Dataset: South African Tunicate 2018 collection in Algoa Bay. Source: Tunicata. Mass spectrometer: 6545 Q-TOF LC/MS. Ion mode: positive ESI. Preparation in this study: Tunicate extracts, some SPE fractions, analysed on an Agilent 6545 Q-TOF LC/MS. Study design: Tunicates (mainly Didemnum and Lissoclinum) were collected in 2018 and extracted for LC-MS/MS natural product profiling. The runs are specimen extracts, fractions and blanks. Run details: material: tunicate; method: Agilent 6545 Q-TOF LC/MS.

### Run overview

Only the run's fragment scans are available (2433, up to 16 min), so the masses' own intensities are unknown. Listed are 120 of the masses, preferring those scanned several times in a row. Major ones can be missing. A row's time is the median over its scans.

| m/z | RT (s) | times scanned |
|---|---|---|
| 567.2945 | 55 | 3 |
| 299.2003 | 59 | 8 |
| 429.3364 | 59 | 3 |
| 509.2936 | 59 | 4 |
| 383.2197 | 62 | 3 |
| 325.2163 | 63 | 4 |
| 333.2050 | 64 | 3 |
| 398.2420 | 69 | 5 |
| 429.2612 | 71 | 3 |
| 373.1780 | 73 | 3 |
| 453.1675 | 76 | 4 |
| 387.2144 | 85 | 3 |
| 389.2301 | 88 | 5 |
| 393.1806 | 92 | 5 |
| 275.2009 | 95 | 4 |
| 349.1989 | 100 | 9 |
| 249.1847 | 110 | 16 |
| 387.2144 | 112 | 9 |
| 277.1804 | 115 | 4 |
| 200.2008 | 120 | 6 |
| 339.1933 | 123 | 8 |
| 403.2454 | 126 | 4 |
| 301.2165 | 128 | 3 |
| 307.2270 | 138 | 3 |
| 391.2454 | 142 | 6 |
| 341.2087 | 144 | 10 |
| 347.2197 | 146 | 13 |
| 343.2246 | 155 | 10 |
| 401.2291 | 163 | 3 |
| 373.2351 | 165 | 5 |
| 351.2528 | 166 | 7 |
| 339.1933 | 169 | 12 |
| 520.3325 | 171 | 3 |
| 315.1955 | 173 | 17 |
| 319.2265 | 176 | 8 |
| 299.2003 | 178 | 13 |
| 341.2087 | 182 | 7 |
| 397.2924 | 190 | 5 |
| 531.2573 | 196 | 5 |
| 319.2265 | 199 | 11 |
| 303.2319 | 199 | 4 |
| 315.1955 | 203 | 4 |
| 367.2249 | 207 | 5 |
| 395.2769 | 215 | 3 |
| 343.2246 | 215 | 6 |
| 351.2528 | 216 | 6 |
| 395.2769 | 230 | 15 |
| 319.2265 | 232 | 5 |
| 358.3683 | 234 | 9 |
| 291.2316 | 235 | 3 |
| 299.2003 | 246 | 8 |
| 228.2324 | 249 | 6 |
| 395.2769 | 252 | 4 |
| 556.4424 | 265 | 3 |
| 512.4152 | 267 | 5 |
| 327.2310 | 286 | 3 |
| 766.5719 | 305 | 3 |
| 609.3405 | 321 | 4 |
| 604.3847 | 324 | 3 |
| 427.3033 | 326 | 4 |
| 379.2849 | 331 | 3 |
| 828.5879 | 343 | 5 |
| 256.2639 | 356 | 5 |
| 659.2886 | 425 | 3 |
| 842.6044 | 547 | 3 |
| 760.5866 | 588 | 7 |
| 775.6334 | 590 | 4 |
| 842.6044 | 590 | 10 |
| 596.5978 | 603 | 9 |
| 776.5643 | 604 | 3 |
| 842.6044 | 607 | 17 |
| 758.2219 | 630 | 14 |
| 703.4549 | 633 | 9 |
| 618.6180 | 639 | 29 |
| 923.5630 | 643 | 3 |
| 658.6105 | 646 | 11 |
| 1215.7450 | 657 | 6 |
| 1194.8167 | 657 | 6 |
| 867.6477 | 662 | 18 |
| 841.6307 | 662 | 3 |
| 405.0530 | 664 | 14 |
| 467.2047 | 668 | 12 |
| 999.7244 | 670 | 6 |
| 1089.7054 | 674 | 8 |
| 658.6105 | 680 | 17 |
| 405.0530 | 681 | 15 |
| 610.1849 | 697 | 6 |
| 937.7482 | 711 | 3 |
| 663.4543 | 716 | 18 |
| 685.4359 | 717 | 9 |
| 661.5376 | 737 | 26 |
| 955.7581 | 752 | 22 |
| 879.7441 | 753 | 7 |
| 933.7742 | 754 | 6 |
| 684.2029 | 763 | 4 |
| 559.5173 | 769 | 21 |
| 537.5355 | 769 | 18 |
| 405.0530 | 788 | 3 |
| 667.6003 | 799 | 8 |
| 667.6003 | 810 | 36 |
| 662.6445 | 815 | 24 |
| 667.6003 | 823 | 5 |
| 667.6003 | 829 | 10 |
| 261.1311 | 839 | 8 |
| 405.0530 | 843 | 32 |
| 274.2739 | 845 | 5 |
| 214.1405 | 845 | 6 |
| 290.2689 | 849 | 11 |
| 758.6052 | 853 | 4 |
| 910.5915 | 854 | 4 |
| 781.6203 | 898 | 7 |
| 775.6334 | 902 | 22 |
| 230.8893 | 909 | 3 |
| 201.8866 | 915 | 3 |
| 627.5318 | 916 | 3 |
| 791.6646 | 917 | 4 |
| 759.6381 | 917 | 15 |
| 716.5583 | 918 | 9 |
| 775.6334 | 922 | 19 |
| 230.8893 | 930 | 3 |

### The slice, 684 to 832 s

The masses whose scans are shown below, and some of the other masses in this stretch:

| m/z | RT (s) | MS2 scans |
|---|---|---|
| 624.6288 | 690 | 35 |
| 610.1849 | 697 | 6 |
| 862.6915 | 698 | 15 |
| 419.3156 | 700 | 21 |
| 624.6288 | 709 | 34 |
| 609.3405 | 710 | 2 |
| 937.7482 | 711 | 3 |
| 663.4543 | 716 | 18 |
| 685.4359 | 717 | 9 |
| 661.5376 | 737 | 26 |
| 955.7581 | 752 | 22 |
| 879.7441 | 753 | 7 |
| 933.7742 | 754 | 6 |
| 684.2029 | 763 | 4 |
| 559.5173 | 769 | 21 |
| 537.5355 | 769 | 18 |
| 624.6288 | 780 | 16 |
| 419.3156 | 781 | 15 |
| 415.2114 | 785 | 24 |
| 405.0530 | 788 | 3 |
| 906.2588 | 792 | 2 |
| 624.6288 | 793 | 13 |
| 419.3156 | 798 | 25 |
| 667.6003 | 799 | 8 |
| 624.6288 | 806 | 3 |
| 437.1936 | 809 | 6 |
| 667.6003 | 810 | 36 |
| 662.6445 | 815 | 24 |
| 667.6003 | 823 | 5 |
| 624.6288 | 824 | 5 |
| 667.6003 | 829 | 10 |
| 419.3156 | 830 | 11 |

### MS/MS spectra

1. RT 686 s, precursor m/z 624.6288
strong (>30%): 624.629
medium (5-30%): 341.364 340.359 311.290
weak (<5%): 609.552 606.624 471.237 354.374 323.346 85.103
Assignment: Probably Cer 40:0;O2, C40H81NO3, as [M+H]+.

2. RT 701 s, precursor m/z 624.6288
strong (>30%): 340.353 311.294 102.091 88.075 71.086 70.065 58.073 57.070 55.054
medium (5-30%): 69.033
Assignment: Composition C40H82NO3+; not identified further.
Chance of each structure for C40H81NO3 [M+H]+:
- 48% 2-[2-hydroxyethyl(octadecyl)amino]ethyl octadecanoate, CCCCCCCCCCCCCCCCCCN(CCO)CCOC(=O)CCCCCCCCCCCCCCCCC
- 52% none of these

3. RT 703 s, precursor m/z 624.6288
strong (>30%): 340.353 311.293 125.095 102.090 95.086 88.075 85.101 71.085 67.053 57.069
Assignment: Peaks explained: 311.293 C20H39O2+, 95.086 C7H11+, 88.075 C4H10NO+, 85.101 C6H13+, 71.085 C5H11+, 57.069 C4H9+. Composition C40H82NO3+; not identified further. Likely class: Fatty Acyls.
Chance of each structure for C40H81NO3 [M+H]+:
- 48% 2-[2-hydroxyethyl(octadecyl)amino]ethyl octadecanoate, CCCCCCCCCCCCCCCCCCN(CCO)CCOC(=O)CCCCCCCCCCCCCCCCC
- 52% none of these

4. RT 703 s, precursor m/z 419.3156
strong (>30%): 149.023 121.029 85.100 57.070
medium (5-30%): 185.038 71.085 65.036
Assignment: Putatively Diisononyl phthalate (C26H42O4, [M+H]+): CC(C)CCCCCCOC(=O)c1ccccc1C(=O)OCCCCCCC(C)C Regioisomers cannot be ruled out by MS2.

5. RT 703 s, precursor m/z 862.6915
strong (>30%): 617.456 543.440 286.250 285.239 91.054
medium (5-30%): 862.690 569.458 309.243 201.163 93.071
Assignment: Fragments: 617.456 C41H61O4+, 543.440 C35H59O4+. triacylglycerol; TG 52:9; C55H88O6; [M+NH4]+. Only the total of carbons and double bonds is known.

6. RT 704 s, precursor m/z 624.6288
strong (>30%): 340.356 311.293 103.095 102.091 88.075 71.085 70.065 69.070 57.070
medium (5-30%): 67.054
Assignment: Fragment formulas: 311.293 C20H39O2+, 57.070 C4H9+. Composition C40H82NO3+; not identified further.
Chance of each structure for C40H81NO3 [M+H]+:
- 48% 2-[2-hydroxyethyl(octadecyl)amino]ethyl octadecanoate, CCCCCCCCCCCCCCCCCCN(CCO)CCOC(=O)CCCCCCCCCCCCCCCCC
- 52% none of these

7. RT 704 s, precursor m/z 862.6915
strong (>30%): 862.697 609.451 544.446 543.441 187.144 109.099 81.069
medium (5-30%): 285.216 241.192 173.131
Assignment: Composition C55H92NO6+; not identified further. Likely class: Glycerolipids.

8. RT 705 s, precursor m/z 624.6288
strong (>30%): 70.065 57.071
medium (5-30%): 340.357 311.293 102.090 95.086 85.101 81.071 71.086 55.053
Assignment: Composition C40H82NO3+; not identified further.
Chance of each structure for C40H81NO3 [M+H]+:
- 48% 2-[2-hydroxyethyl(octadecyl)amino]ethyl octadecanoate, CCCCCCCCCCCCCCCCCCN(CCO)CCOC(=O)CCCCCCCCCCCCCCCCC
- 52% none of these

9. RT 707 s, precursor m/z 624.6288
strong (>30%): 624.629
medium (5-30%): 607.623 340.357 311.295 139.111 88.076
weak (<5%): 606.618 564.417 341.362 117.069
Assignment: Peaks explained: 606.618 C40H80NO2+, 340.357 C22H46NO+, 311.295 C20H39O2+, 139.111 C9H15O+, 117.069 C9H9+, 88.076 C4H10NO+. Tentative composition C40H82NO3+.

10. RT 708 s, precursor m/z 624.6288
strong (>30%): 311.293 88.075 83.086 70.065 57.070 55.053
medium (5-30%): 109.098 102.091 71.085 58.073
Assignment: Fragments: 88.075 C4H10NO+, 57.070 C4H9+. Composition C40H82NO3+; not identified further.
Chance of each structure for C40H81NO3 [M+H]+:
- 48% 2-[2-hydroxyethyl(octadecyl)amino]ethyl octadecanoate, CCCCCCCCCCCCCCCCCCN(CCO)CCOC(=O)CCCCCCCCCCCCCCCCC
- 52% none of these

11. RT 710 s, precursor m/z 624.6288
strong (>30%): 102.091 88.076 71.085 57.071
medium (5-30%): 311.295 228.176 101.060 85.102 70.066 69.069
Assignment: Composition C40H82NO3+; not identified further.
Chance of each structure for C40H81NO3 [M+H]+:
- 48% 2-[2-hydroxyethyl(octadecyl)amino]ethyl octadecanoate, CCCCCCCCCCCCCCCCCCN(CCO)CCOC(=O)CCCCCCCCCCCCCCCCC
- 52% none of these

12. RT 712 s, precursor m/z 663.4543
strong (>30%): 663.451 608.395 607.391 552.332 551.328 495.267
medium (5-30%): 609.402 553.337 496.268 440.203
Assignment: Losses: C4H8 (butene) to 607.391. Tris(2,4-di-tert-butylphenyl)phosphate, C42H63O4P, [M+H]+, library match (level 2). SMILES CC(C)(C)c1ccc(OP(=O)(Oc2ccc(C(C)(C)C)cc2C(C)(C)C)Oc2ccc(C(C)(C)C)cc2C(C)(C)C)c(C(C)(C)C)c1

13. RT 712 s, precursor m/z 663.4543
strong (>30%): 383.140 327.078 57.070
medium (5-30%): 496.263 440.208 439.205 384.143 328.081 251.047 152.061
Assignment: Assigned product ions: 439.205 C26H32O4P+, 383.140 C22H24O4P+, 327.078 C18H16O4P+, 251.047 C12H12O4P+, 57.070 C4H9+. C42H64O4P+; most likely C42H63O4P as [M+H]+. No structure assigned.
Chance of each structure for C42H63O4P [M+H]+:
- 46% Tris(2,4-di-tert-butylphenyl)phosphate, CC(C)(C)c1ccc(OP(=O)(Oc2ccc(C(C)(C)C)cc2C(C)(C)C)Oc2ccc(C(C)(C)C)cc2C(C)(C)C)c(C(C)(C)C)c1
- 5% tris[2-(2,4,4-trimethylpentan-2-yl)phenyl] phosphate, CC(C)(C)CC(C)(C)c1ccccc1OP(=O)(Oc1ccccc1C(C)(C)CC(C)(C)C)Oc1ccccc1C(C)(C)CC(C)(C)C
- 49% none of these

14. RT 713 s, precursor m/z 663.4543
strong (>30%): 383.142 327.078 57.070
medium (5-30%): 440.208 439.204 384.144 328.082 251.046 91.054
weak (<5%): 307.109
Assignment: Fragment formulas: 439.204 C26H32O4P+, 383.142 C22H24O4P+, 327.078 C18H16O4P+, 251.046 C12H12O4P+, 91.054 C7H7+, 57.070 C4H9+. C42H64O4P+; most likely C42H63O4P as [M+H]+. No structure assigned.
Chance of each structure for C42H63O4P [M+H]+:
- 47% Tris(2,4-di-tert-butylphenyl)phosphate, CC(C)(C)c1ccc(OP(=O)(Oc2ccc(C(C)(C)C)cc2C(C)(C)C)Oc2ccc(C(C)(C)C)cc2C(C)(C)C)c(C(C)(C)C)c1
- 5% tris[2-(2,4,4-trimethylpentan-2-yl)phenyl] phosphate, CC(C)(C)CC(C)(C)c1ccccc1OP(=O)(Oc1ccccc1C(C)(C)CC(C)(C)C)Oc1ccccc1C(C)(C)CC(C)(C)C
- 48% none of these

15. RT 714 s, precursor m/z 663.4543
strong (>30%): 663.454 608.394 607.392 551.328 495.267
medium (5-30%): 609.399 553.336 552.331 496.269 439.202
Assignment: Peaks explained: 607.392 C38H56O4P+, 551.328 C34H48O4P+. Putatively Tris(2,4-di-tert-butylphenyl)phosphate (C42H63O4P, [M+H]+): CC(C)(C)c1ccc(OP(=O)(Oc2ccc(C(C)(C)C)cc2C(C)(C)C)Oc2ccc(C(C)(C)C)cc2C(C)(C)C)c(C(C)(C)C)c1

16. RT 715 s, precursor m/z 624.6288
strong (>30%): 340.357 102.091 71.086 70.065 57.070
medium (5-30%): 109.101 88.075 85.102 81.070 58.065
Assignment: Composition C40H82NO3+; not identified further. Likely class: Fatty Acyls.
Chance of each structure for C40H81NO3 [M+H]+:
- 48% 2-[2-hydroxyethyl(octadecyl)amino]ethyl octadecanoate, CCCCCCCCCCCCCCCCCCN(CCO)CCOC(=O)CCCCCCCCCCCCCCCCC
- 52% none of these

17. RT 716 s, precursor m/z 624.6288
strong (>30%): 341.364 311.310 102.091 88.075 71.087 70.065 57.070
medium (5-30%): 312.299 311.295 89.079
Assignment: Composition C40H82NO3+; not identified further. Likely class: Fatty Acyls.
Chance of each structure for C40H81NO3 [M+H]+:
- 48% 2-[2-hydroxyethyl(octadecyl)amino]ethyl octadecanoate, CCCCCCCCCCCCCCCCCCN(CCO)CCOC(=O)CCCCCCCCCCCCCCCCC
- 52% none of these

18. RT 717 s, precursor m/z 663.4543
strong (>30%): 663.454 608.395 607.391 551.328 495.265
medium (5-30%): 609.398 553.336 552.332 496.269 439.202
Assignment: [M+H]+, C42H63O4P, CC(C)(C)c1ccc(OP(=O)(Oc2ccc(C(C)(C)C)cc2C(C)(C)C)Oc2ccc(C(C)(C)C)cc2C(C)(C)C)c(C(C)(C)C)c1, Tris(2,4-di-tert-butylphenyl)phosphate [level 2]

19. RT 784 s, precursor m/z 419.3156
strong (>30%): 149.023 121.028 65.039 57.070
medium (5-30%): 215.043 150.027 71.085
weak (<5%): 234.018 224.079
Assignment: Assigned ions: 121.028 C7H5O2+, 57.070 C4H9+. C26H42O4, seen as [M+H]+. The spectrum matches Diisononyl phthalate, c1ccc(C(=O)OCCCCCCC(C)C)c(C(=O)OCCCCCCC(C)C)c1 (MSI level 2). Regioisomers cannot be ruled out by MS2.

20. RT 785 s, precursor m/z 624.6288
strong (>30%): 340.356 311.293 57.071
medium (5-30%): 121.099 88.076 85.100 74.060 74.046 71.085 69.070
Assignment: Composition C40H82NO3+; not identified further.
Chance of each structure for C40H81NO3 [M+H]+:
- 48% 2-[2-hydroxyethyl(octadecyl)amino]ethyl octadecanoate, CCCCCCCCCCCCCCCCCCN(CCO)CCOC(=O)CCCCCCCCCCCCCCCCC
- 52% none of these

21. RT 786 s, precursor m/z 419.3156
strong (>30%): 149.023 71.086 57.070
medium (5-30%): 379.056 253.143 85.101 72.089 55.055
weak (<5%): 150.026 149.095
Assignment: Assigned ions: 149.023 C8H5O3+, 71.086 C5H11+, 57.070 C4H9+. Precursor ion composition C26H43O4+; no structure assigned.

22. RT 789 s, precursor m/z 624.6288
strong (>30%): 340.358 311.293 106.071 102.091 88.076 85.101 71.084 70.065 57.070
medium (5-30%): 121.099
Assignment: Composition C40H82NO3+; not identified further. Likely class: Fatty Acyls.
Chance of each structure for C40H81NO3 [M+H]+:
- 48% 2-[2-hydroxyethyl(octadecyl)amino]ethyl octadecanoate, CCCCCCCCCCCCCCCCCCN(CCO)CCOC(=O)CCCCCCCCCCCCCCCCC
- 52% none of these

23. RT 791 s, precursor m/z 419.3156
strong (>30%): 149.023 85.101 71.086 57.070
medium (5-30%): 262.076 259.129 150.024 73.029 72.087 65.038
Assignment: Assigned ions: 149.023 C8H5O3+, 85.101 C6H13+, 71.086 C5H11+, 57.070 C4H9+. Putatively Diisononyl phthalate (C26H42O4, [M+H]+): CC(C)CCCCCCOC(=O)c1ccccc1C(=O)OCCCCCCC(C)C Alternative with the same formula: Maxacalcitol (C=C1C(=CC=C2CCCC3(C)C2CCC3C(C)OCCC(C)(C)O)CC(O)CC1O).

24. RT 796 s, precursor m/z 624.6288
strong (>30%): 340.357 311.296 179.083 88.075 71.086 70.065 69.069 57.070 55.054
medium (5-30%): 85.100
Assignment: Assigned product ions: 88.075 C4H10NO+, 70.065 C4H8N+, 57.070 C4H9+. Composition C40H82NO3+; not identified further.
Chance of each structure for C40H81NO3 [M+H]+:
- 48% 2-[2-hydroxyethyl(octadecyl)amino]ethyl octadecanoate, CCCCCCCCCCCCCCCCCCN(CCO)CCOC(=O)CCCCCCCCCCCCCCCCC
- 52% none of these

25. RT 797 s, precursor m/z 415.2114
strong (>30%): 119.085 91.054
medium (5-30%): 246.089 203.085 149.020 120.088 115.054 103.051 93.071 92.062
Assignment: Composition C24H31O6+; not identified further.
Chance of each structure:
- 44% Schizandrin, COc1cc2c(c(OC)c1OC)-c1c(cc(OC)c(OC)c1OC)CC(C)(O)C(C)C2 as [M+H-H2O]+
- 9% CCc1ccc(C2OC3COC(c4ccc(CC)cc4)OC3C(C(O)CO)O2)cc1 as [M+H]+
- 47% none of these

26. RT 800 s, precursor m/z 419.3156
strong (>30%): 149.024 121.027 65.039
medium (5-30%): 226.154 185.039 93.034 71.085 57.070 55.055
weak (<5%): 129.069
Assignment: Assigned product ions: 149.024 C8H5O3+, 121.027 C7H5O2+, 93.034 C6H5O+, 71.085 C5H11+, 65.039 C5H5+, 57.070 C4H9+. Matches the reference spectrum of Diisononyl phthalate. Formula C26H42O4, ion [M+H]+, structure CC(C)CCCCCCOC(=O)c1ccccc1C(=O)OCCCCCCC(C)C. Stereochemistry is not determined.

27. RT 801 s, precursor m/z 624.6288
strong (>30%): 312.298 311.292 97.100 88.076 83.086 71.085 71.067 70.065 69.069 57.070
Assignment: Composition C40H82NO3+; not identified further.
Chance of each structure for C40H81NO3 [M+H]+:
- 48% 2-[2-hydroxyethyl(octadecyl)amino]ethyl octadecanoate, CCCCCCCCCCCCCCCCCCN(CCO)CCOC(=O)CCCCCCCCCCCCCCCCC
- 52% none of these

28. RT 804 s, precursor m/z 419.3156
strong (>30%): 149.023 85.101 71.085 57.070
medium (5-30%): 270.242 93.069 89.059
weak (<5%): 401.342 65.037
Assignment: Level 4: C26H43O4+.

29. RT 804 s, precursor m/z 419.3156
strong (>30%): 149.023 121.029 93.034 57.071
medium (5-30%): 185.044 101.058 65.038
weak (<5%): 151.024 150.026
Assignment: Putatively Diisononyl phthalate (C26H42O4, [M+H]+): CC(C)CCCCCCOC(=O)c1ccccc1C(=O)OCCCCCCC(C)C Stereochemistry is not determined.

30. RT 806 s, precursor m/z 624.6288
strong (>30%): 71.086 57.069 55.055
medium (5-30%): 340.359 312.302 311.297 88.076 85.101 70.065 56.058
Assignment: Composition C40H82NO3+; not identified further.
Chance of each structure for C40H81NO3 [M+H]+:
- 48% 2-[2-hydroxyethyl(octadecyl)amino]ethyl octadecanoate, CCCCCCCCCCCCCCCCCCN(CCO)CCOC(=O)CCCCCCCCCCCCCCCCC
- 52% none of these

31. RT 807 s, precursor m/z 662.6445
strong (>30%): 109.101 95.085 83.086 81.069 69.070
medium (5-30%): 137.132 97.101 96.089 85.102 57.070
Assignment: C43H84NO3+; most likely C43H80O3 as [M+NH4]+. No structure assigned. A better scan would help confirm this.

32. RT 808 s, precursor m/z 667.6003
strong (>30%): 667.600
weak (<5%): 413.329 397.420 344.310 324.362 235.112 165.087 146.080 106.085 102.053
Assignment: Appears at about the same time as scan 31, and together they fit one molecule, C43H80O3, as [M+NH4]+ there and [M+Na]+ here. The ion is then C43H80NaO3+.

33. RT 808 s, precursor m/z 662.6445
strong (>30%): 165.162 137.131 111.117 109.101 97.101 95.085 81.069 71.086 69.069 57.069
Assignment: C43H84NO3+; most likely C43H80O3 as [M+NH4]+. No structure assigned. A better scan would help confirm this.

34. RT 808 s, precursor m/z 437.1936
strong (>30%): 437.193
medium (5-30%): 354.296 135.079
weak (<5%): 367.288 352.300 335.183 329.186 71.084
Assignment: Tentative composition C24H30NaO6+.

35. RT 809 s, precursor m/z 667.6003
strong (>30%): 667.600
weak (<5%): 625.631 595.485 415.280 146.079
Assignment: Comes out with scan 31, and the two masses fit one molecule, C43H80O3, as [M+NH4]+ there and [M+Na]+ here. The ion is then C43H80NaO3+.

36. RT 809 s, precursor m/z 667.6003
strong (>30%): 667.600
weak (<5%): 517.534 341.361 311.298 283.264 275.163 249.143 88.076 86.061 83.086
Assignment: Elutes with scan 31, and the two masses fit one molecule, C43H80O3, as [M+NH4]+ there and [M+Na]+ here. The ion is then C43H80NaO3+.

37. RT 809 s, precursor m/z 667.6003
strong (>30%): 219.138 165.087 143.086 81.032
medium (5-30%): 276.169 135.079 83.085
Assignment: Appears at about the same time as scan 31, and together they fit one molecule, C43H80O3, as [M+NH4]+ there and [M+Na]+ here. That would make the ion C43H80NaO3+.

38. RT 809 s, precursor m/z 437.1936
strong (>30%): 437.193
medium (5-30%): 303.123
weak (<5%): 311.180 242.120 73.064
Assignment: Tentative composition C24H30NaO6+. A better scan would help confirm this.

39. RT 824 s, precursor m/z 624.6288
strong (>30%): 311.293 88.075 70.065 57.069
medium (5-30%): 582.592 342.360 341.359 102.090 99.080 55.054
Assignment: Fragment formulas: 311.293 C20H39O2+, 99.080 C6H11O+, 88.075 C4H10NO+, 70.065 C4H8N+, 57.069 C4H9+, 55.054 C4H7+. Composition C40H82NO3+; not identified further.
Chance of each structure for C40H81NO3 [M+H]+:
- 48% 2-[2-hydroxyethyl(octadecyl)amino]ethyl octadecanoate, CCCCCCCCCCCCCCCCCCN(CCO)CCOC(=O)CCCCCCCCCCCCCCCCC
- 52% none of these

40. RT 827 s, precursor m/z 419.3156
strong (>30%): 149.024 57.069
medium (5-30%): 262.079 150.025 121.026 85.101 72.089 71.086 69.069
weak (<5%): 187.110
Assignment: Putatively Diisononyl phthalate (C26H42O4, [M+H]+): CC(C)CCCCCCOC(=O)c1ccccc1C(=O)OCCCCCCC(C)C A positional isomer or stereoisomer could give the same spectrum.

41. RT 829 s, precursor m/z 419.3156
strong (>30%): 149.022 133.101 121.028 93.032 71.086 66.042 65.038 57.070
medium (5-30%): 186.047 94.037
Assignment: Assigned product ions: 121.028 C7H5O2+, 71.086 C5H11+, 65.038 C5H5+, 57.070 C4H9+. Neutral formula C26H42O4 ([M+H]+); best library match Diisononyl phthalate, SMILES C(CCCOC(=O)c1ccccc1C(=O)OCCCCCCC(C)C)CCC(C)C. Stereochemistry is not determined.

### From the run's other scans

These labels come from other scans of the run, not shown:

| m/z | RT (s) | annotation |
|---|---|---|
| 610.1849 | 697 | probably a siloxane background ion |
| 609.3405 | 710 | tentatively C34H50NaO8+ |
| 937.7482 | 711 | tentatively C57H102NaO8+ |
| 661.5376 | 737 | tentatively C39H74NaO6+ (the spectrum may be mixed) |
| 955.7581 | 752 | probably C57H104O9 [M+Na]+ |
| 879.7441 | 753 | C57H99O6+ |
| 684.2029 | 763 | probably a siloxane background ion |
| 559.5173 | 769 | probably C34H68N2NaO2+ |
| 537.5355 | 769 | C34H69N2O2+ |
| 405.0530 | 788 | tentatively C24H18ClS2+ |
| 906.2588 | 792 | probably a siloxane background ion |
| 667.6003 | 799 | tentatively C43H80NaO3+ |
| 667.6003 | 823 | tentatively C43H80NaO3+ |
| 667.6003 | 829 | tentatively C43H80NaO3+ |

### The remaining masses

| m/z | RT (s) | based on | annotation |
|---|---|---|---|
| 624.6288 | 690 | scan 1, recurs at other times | likely Cer 40:0;O2, C40H81NO3 [M+H]+ (perhaps background, or a peak's tail) |
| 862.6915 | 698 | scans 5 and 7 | TG 52:9, C55H88O6 [M+NH4]+ |
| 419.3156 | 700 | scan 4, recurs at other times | putatively Diisononyl phthalate or an isomer, C26H42O4 [M+H]+, usually a lab contaminant (perhaps background, or a peak's tail) |
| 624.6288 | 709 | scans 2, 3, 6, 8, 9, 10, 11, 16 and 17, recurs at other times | C40H82NO3+ (perhaps background, or a peak's tail) |
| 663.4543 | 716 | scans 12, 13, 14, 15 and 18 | putatively Tris(2,4-di-tert-butylphenyl)phosphate, C42H63O4P [M+H]+, usually a lab contaminant |
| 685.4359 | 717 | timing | probably [M+Na]+ of the molecule that gives 663.4543 (putatively Tris(2,4-di-tert-butylphenyl)phosphate), usually a lab contaminant |
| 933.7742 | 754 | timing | probably [M+H]+ of the molecule that gives 955.7581 (C57H104O9) |
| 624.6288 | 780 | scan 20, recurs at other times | C40H82NO3+ (perhaps background, or a peak's tail) |
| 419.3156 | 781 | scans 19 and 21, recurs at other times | putatively Diisononyl phthalate or an isomer, C26H42O4 [M+H]+, usually a lab contaminant (perhaps background, or a peak's tail) |
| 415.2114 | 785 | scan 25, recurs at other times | C24H31O6+ (perhaps background, or a peak's tail) |
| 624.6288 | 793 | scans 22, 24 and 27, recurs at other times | C40H82NO3+ (perhaps background, or a peak's tail) |
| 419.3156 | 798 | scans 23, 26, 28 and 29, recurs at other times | putatively Diisononyl phthalate or an isomer, C26H42O4 [M+H]+, usually a lab contaminant (perhaps background, or a peak's tail) |
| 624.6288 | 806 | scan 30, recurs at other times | C40H82NO3+ (perhaps background, or a peak's tail) |
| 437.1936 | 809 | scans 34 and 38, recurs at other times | tentatively C24H30NaO6+ (perhaps background, or a peak's tail) |
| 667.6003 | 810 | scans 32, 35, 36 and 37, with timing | probably [M+Na]+ of the molecule that gives 662.6445 (C43H80O3) |
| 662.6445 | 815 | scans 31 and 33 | probably C43H80O3 [M+NH4]+ |
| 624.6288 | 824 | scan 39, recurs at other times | C40H82NO3+ (perhaps background, or a peak's tail) |
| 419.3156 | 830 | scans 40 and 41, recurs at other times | putatively Diisononyl phthalate or an isomer, C26H42O4 [M+H]+, usually a lab contaminant (perhaps background, or a peak's tail) |

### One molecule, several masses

- At 716 s, 2 masses probably come from one molecule, putatively Tris(2,4-di-tert-butylphenyl)phosphate (C42H63O4P), usually a lab contaminant: 663.4543 [M+H]+ and 685.4359 [M+Na]+.
- At 752 s, 2 masses probably come from one molecule, C57H104O9: 955.7581 [M+Na]+ and 933.7742 [M+H]+.
- At 815 s, 2 masses probably come from one molecule, C43H80O3: 662.6445 [M+NH4]+ and 667.6003 [M+Na]+.